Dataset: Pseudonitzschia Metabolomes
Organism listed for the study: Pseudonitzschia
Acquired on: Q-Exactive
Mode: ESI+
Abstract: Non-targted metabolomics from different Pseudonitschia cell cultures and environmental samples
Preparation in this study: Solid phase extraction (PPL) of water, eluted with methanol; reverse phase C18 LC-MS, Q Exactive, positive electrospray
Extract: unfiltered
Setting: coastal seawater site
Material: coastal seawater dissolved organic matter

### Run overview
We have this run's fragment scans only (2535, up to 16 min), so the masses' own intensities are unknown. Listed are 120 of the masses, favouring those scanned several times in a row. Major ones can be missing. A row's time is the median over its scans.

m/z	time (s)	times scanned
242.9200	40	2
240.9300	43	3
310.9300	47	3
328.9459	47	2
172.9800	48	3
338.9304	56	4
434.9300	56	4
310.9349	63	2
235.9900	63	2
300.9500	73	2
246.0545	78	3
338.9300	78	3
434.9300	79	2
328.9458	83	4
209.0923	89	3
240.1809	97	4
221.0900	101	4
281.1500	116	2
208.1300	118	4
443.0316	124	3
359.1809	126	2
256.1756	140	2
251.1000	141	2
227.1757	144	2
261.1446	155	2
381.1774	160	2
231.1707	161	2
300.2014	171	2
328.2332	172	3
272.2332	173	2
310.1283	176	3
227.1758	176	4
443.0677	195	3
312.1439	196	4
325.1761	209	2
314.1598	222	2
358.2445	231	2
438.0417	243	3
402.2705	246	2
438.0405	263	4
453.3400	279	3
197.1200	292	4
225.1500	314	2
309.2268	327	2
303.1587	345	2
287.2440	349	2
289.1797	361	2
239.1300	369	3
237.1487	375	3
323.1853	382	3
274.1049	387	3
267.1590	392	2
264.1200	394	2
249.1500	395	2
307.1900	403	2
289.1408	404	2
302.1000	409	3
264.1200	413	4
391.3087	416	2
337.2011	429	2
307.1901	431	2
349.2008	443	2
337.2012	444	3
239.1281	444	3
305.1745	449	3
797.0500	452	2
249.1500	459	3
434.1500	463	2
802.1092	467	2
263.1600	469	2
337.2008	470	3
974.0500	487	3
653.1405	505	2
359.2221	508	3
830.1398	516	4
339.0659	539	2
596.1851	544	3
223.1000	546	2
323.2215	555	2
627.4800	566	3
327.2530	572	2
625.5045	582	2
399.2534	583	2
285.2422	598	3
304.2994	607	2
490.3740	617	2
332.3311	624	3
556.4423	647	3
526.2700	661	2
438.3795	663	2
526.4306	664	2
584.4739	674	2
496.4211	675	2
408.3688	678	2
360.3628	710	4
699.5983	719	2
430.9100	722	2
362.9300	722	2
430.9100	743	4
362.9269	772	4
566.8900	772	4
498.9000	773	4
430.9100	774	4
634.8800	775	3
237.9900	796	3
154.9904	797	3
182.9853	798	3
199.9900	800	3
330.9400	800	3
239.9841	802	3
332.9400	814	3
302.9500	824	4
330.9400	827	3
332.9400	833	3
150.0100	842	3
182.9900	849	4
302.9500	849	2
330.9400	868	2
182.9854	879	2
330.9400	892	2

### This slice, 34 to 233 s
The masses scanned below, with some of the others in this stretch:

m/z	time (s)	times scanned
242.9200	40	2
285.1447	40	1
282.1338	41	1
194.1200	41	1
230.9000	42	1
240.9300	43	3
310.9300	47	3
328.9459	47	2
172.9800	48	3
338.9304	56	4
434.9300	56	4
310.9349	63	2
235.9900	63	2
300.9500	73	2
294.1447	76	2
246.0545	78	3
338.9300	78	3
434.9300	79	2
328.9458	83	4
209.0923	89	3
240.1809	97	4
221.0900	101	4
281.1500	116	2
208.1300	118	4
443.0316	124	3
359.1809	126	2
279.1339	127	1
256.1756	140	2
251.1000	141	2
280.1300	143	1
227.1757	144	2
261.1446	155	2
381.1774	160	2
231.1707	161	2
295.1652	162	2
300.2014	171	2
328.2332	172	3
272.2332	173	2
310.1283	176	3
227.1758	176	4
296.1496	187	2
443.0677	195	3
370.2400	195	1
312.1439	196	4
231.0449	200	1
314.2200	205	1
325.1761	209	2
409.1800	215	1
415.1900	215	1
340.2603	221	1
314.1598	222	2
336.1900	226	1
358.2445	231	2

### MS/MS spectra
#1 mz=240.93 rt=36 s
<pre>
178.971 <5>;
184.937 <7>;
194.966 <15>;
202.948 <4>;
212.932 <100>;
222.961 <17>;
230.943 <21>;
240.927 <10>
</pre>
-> Likely inorganic or metal-containing ion.

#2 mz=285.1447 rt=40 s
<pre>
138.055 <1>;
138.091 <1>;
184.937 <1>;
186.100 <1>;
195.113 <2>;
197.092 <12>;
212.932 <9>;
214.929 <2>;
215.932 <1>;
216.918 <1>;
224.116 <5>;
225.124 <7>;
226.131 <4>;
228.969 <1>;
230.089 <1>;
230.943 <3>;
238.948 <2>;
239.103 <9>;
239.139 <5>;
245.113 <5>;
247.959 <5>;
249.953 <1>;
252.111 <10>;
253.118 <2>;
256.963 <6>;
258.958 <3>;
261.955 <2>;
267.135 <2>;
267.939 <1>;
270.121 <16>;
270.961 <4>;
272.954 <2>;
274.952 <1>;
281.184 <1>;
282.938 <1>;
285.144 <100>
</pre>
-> No confident match or formula.

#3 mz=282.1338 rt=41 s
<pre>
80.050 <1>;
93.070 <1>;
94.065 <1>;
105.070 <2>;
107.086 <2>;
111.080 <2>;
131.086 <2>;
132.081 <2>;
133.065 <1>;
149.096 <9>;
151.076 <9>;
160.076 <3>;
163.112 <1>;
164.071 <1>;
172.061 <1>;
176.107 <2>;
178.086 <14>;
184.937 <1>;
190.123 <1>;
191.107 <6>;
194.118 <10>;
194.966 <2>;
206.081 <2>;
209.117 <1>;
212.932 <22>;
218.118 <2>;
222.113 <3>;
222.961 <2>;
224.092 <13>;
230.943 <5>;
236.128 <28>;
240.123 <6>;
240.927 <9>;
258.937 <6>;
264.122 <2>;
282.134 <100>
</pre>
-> Fragments with one fitting formula: 149.096 C10H13O+, 132.081 C9H10N+, 131.086 C10H11+, 111.080 C7H11O+, 107.086 C8H11+, 105.070 C8H9+.

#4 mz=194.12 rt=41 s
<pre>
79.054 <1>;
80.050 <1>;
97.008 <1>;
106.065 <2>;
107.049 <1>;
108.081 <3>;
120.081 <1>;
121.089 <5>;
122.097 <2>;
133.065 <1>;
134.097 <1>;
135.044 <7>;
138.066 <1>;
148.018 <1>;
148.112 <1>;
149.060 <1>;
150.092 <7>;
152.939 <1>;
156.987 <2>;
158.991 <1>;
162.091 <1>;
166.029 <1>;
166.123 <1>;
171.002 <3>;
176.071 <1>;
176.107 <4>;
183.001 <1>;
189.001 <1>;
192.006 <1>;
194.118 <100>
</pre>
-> Not annotated.

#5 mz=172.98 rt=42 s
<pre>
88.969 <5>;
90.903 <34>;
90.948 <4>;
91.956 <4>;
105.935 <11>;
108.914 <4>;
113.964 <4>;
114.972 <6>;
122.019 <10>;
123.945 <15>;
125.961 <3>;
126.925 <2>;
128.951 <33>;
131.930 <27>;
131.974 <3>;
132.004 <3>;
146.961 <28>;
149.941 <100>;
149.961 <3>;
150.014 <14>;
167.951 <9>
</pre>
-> Likely inorganic or metal-containing ion.

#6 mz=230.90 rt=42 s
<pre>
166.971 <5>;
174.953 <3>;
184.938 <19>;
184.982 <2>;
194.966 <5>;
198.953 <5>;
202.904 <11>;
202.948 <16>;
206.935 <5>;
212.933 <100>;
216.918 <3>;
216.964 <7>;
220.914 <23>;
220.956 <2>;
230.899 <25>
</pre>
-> Likely inorganic or metal-containing ion.

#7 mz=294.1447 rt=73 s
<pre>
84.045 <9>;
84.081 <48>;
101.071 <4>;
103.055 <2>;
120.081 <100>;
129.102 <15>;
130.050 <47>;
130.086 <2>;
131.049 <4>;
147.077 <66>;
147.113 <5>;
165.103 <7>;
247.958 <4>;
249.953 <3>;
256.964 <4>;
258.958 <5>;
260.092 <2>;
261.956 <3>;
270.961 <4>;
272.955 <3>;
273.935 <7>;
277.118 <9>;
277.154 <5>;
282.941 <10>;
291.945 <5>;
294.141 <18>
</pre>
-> C14H19N3O4, [M+H]+: Phe-Gln or an isomer (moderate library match). c1ccccc1CC(N)C(=O)NC(CCC(N)=O)C(=O)O. (Carboxylic acids and derivatives).
Peaks:
m/z 277.118 C14H17N2O4+ (loss of NH3)
m/z 165.103 C9H13N2O+
m/z 147.113 C6H15N2O2+
m/z 147.077 C5H11N2O3+
m/z 131.049 C9H7O+
m/z 130.086 C6H12NO2+
m/z 130.050 C5H8NO3+
m/z 129.102 C6H13N2O+
m/z 120.081 C8H10N+
m/z 101.071 C4H9N2O+
m/z 84.081 C5H10N+
m/z 84.045 C4H6NO+

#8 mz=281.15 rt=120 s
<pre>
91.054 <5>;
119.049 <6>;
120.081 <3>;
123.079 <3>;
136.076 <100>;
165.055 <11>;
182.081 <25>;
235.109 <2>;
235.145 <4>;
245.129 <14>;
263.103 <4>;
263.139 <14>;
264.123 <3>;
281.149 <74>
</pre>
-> Formula C14H20N2O4, ion [M+H]+. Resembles Tyrosyl-Valine (c1cc(O)ccc1CC(N)C(=O)NC(C(=O)O)C(C)C) but not peak for peak; possibly an isomer. (Carboxylic acids and derivatives).
Peaks:
m/z 281.149 C14H21N2O4+ (precursor)
m/z 264.123 C14H18NO4+ (loss of NH3)
m/z 263.139 C14H19N2O3+ (loss of H2O)
m/z 235.145 C13H19N2O2+ (loss of CH2O2)
m/z 136.076 C8H10NO+
m/z 120.081 C8H10N+
m/z 119.049 C8H7O+
m/z 91.054 C7H7+

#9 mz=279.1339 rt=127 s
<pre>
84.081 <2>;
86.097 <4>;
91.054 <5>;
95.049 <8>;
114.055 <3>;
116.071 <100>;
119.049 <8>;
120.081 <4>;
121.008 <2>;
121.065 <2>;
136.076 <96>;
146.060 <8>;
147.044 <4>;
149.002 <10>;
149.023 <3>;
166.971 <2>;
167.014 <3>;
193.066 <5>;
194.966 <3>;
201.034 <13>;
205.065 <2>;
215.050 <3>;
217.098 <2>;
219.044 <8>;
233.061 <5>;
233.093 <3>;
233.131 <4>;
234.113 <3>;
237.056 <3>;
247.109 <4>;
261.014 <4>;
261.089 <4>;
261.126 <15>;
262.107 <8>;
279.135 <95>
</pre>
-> C14H18N2O4, [M+H]+: tyrosyl-proline or an isomer (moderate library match). NC(Cc1ccc(O)cc1)C(=O)N1CCCC1C(=O)O. Belongs to Organic acids and derivatives > Carboxylic acids and derivatives.
Peaks:
m/z 279.135 C14H19N2O4+ (precursor)
m/z 262.107 C14H16NO4+ (loss of NH3)
m/z 234.113 C13H16NO3+ (loss of CH3NO)
m/z 149.023 C8H5O3+
m/z 147.044 C9H7O2+
m/z 136.076 C8H10NO+
m/z 121.065 C8H9O+
m/z 120.081 C8H10N+
m/z 119.049 C8H7O+
m/z 116.071 C5H10NO2+
m/z 114.055 C5H8NO2+
m/z 91.054 C7H7+
m/z 86.097 C5H12N+
m/z 84.081 C5H10N+

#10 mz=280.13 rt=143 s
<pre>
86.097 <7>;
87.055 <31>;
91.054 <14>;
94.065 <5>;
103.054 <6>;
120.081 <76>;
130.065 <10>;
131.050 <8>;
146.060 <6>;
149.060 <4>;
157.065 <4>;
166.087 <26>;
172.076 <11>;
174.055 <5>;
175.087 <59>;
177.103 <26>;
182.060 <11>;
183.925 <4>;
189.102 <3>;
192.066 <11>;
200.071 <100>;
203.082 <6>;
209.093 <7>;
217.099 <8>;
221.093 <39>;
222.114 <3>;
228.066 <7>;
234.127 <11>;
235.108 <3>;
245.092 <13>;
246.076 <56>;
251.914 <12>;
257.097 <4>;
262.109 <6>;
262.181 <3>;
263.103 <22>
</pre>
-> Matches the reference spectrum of asparaginyl-phenylalanine. Formula C13H17N3O4, ion [M+H]+, structure NC(=O)CC(N)C(=O)NC(Cc1ccccc1)C(=O)O. Compound class: Carboxylic acids and derivatives.
Peaks:
m/z 263.103 C13H15N2O4+ (loss of NH3)
m/z 245.092 C13H13N2O3+ (loss of H2O + NH3)
m/z 221.093 C11H13N2O3+ from *C(N)C(=O)NC(Cc1ccccc1)C(=O)O
m/z 203.082 C11H11N2O2+ (loss of C2H7NO2)
m/z 200.071 C12H10NO2+
m/z 189.102 C11H13N2O+ (loss of C2H5NO3)
m/z 182.060 C12H8NO+
m/z 177.103 C10H13N2O+
m/z 175.087 C10H11N2O+
m/z 172.076 C11H10NO+
m/z 166.087 C9H12NO2+ from *NC(Cc1ccccc1)C(=O)O
m/z 157.065 C11H9O+
m/z 149.060 C9H9O2+ from *C(Cc1ccccc1)C(=O)O
m/z 131.050 C9H7O+
m/z 130.065 C9H8N+
m/z 120.081 C8H10N+ phenylalanine immonium
m/z 103.054 C8H7+
m/z 91.054 C7H7+ benzyl/tropylium
m/z 87.055 C3H7N2O+
m/z 86.097 C5H12N+

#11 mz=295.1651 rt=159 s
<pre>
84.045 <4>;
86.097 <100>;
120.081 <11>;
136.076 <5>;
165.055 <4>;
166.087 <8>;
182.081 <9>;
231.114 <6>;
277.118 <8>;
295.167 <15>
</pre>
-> Level 3: C15H22N2O4 | [M+H]+ | Ile-Tyr or isomer | CC(CC)C(N)C(=O)NC(Cc1ccc(O)cc1)C(=O)O. Compound class: Carboxylic acids and derivatives.
Peaks:
m/z 295.167 C15H23N2O4+ (precursor)
m/z 182.081 C9H12NO3+
m/z 165.055 C9H9O3+
m/z 136.076 C8H10NO+
m/z 120.081 C8H10N+
m/z 86.097 C5H12N+

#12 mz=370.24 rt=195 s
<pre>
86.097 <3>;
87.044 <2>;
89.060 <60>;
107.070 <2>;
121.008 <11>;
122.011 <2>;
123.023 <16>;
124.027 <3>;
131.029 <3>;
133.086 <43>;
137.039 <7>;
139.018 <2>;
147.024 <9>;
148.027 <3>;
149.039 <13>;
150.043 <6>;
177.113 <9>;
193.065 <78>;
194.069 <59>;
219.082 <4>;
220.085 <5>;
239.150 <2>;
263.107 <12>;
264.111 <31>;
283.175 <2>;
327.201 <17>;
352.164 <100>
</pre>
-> Fragments with one fitting formula: 133.086 C6H13O3+, 89.060 C4H9O2+. Possible markers: 133.086 (polyethylene glycol unit), 89.060 (polyethylene glycol unit).

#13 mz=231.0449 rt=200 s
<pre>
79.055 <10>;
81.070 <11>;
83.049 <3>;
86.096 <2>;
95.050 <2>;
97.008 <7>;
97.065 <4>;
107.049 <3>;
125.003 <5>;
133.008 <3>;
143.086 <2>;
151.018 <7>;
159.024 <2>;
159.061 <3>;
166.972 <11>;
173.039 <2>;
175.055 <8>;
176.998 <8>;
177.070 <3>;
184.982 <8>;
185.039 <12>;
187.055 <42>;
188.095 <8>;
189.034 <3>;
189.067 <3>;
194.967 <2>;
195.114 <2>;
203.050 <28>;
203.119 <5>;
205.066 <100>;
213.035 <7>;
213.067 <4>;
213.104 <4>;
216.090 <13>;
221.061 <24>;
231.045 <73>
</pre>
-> Fragments with one fitting formula: 81.070 C6H9+, 79.055 C6H7+.

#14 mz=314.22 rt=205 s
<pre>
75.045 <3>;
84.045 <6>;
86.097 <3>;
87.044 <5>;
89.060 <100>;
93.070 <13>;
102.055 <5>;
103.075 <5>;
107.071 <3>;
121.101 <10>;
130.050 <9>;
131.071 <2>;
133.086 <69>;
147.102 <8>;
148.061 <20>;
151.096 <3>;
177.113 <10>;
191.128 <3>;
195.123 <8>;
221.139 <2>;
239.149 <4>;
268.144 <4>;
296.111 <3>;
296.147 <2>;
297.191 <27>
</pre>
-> Fragments with one fitting formula: 121.101 C9H13+, 93.070 C7H9+, 89.060 C4H9O2+, 84.045 C4H6NO+. Possible markers: 89.060 (polyethylene glycol unit).

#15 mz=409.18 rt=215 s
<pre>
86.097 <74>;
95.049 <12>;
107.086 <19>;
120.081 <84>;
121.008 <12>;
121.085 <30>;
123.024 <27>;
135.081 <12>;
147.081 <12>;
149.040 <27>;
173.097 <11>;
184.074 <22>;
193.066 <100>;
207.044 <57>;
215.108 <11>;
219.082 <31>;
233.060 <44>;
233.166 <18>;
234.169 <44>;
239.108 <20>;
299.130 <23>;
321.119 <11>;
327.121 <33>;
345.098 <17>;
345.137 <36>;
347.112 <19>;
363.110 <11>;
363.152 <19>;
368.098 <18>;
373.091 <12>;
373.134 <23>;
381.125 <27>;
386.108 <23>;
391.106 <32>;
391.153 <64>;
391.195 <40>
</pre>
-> Fragments with one fitting formula: 135.081 C9H11O+, 120.081 C8H10N+, 107.086 C8H11+, 95.049 C6H7O+, 86.097 C5H12N+. Possible markers: 120.081 (phenylalanine immonium).

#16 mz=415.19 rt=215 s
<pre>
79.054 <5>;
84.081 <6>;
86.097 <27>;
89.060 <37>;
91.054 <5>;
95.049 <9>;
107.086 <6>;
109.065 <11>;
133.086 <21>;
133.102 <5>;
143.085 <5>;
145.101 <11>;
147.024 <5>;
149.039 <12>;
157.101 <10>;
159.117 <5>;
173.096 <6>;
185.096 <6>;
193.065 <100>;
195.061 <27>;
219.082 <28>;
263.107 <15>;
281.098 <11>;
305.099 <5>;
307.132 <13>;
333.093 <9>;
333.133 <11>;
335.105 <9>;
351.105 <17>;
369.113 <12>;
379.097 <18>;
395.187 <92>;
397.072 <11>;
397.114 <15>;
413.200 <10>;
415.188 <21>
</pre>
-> Fragments with one fitting formula: 159.117 C12H15+, 157.101 C12H13+, 145.101 C11H13+, 143.085 C11H11+, 133.102 C10H13+, 133.086 C6H13O3+, 109.065 C7H9O+, 107.086 C8H11+, 95.049 C6H7O+, 91.054 C7H7+, 89.060 C4H9O2+, 86.097 C5H12N+, 84.081 C5H10N+, 79.054 C6H7+. Possible markers: 133.086 (polyethylene glycol unit), 89.060 (polyethylene glycol unit), 86.097 (leucine or isoleucine immonium).

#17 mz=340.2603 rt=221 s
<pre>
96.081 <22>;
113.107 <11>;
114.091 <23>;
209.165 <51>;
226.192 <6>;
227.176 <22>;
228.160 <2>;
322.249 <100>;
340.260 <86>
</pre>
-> Fragments with one fitting formula: 114.091 C6H12NO+, 113.107 C6H13N2+, 96.081 C6H10N+.

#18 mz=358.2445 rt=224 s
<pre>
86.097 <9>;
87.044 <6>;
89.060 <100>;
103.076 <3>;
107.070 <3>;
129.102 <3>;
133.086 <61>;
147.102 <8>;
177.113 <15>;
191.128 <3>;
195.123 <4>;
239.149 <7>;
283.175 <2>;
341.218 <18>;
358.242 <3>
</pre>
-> Fragments with one fitting formula: 147.102 C7H15O3+, 133.086 C6H13O3+, 89.060 C4H9O2+, 87.044 C4H7O2+, 86.097 C5H12N+. Possible markers: 133.086 (polyethylene glycol unit), 89.060 (polyethylene glycol unit).

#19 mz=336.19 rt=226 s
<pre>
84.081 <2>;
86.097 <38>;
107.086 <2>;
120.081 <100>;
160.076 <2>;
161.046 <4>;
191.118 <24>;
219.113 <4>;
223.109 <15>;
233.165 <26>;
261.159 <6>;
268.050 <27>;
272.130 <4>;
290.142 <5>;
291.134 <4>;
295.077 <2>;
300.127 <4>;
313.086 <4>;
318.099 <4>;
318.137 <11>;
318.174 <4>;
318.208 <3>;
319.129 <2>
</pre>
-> Fragments with one fitting formula: 120.081 C8H10N+, 86.097 C5H12N+. Possible markers: 120.081 (phenylalanine immonium), 86.097 (leucine or isoleucine immonium).

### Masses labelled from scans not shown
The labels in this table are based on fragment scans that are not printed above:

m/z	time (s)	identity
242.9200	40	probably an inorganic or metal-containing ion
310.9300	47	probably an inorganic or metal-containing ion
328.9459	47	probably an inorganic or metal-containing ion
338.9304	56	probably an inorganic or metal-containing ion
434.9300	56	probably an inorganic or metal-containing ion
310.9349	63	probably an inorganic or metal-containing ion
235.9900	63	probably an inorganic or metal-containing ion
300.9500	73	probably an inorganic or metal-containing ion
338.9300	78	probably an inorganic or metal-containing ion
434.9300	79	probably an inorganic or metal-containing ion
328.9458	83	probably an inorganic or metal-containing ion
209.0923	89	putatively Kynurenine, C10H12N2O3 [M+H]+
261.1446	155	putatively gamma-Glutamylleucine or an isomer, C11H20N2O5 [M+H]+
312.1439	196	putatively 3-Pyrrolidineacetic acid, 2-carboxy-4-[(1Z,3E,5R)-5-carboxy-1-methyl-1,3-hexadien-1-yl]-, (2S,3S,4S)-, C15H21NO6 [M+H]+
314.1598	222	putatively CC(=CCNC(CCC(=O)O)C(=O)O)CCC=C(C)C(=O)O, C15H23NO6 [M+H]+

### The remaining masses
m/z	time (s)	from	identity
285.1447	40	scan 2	not assigned
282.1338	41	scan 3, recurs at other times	not assigned (perhaps background, or a peak's tail)
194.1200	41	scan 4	not assigned
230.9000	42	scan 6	probably an inorganic or metal-containing ion
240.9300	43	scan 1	probably an inorganic or metal-containing ion
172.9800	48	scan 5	probably an inorganic or metal-containing ion
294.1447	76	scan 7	tentatively Phe-Gln or an isomer, C14H19N3O4 [M+H]+
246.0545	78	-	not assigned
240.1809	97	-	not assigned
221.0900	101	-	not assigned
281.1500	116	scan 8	tentatively Tyrosyl-Valine or an isomer, C14H20N2O4 [M+H]+
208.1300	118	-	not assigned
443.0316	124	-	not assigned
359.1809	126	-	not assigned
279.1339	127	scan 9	tentatively tyrosyl-proline or an isomer, C14H18N2O4 [M+H]+
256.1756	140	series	probably a PEG-type polymer or detergent, one of a series 44.026 Da apart in neutral mass
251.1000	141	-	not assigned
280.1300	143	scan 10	putatively asparaginyl-phenylalanine, C13H17N3O4 [M+H]+
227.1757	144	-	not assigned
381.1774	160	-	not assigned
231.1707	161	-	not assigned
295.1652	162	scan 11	tentatively Ile-Tyr or an isomer, C15H22N2O4 [M+H]+
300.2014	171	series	probably a PEG-type polymer or detergent, one of a series 44.026 Da apart in neutral mass
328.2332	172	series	probably a PEG-type polymer or detergent, one of a series 44.026 Da apart in neutral mass
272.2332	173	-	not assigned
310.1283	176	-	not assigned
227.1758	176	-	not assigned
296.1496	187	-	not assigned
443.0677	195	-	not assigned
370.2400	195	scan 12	not assigned
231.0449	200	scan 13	not assigned
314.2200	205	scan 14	not assigned
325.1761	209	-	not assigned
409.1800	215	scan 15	not assigned
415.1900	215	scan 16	not assigned
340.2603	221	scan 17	not assigned
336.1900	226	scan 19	not assigned
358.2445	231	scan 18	not assigned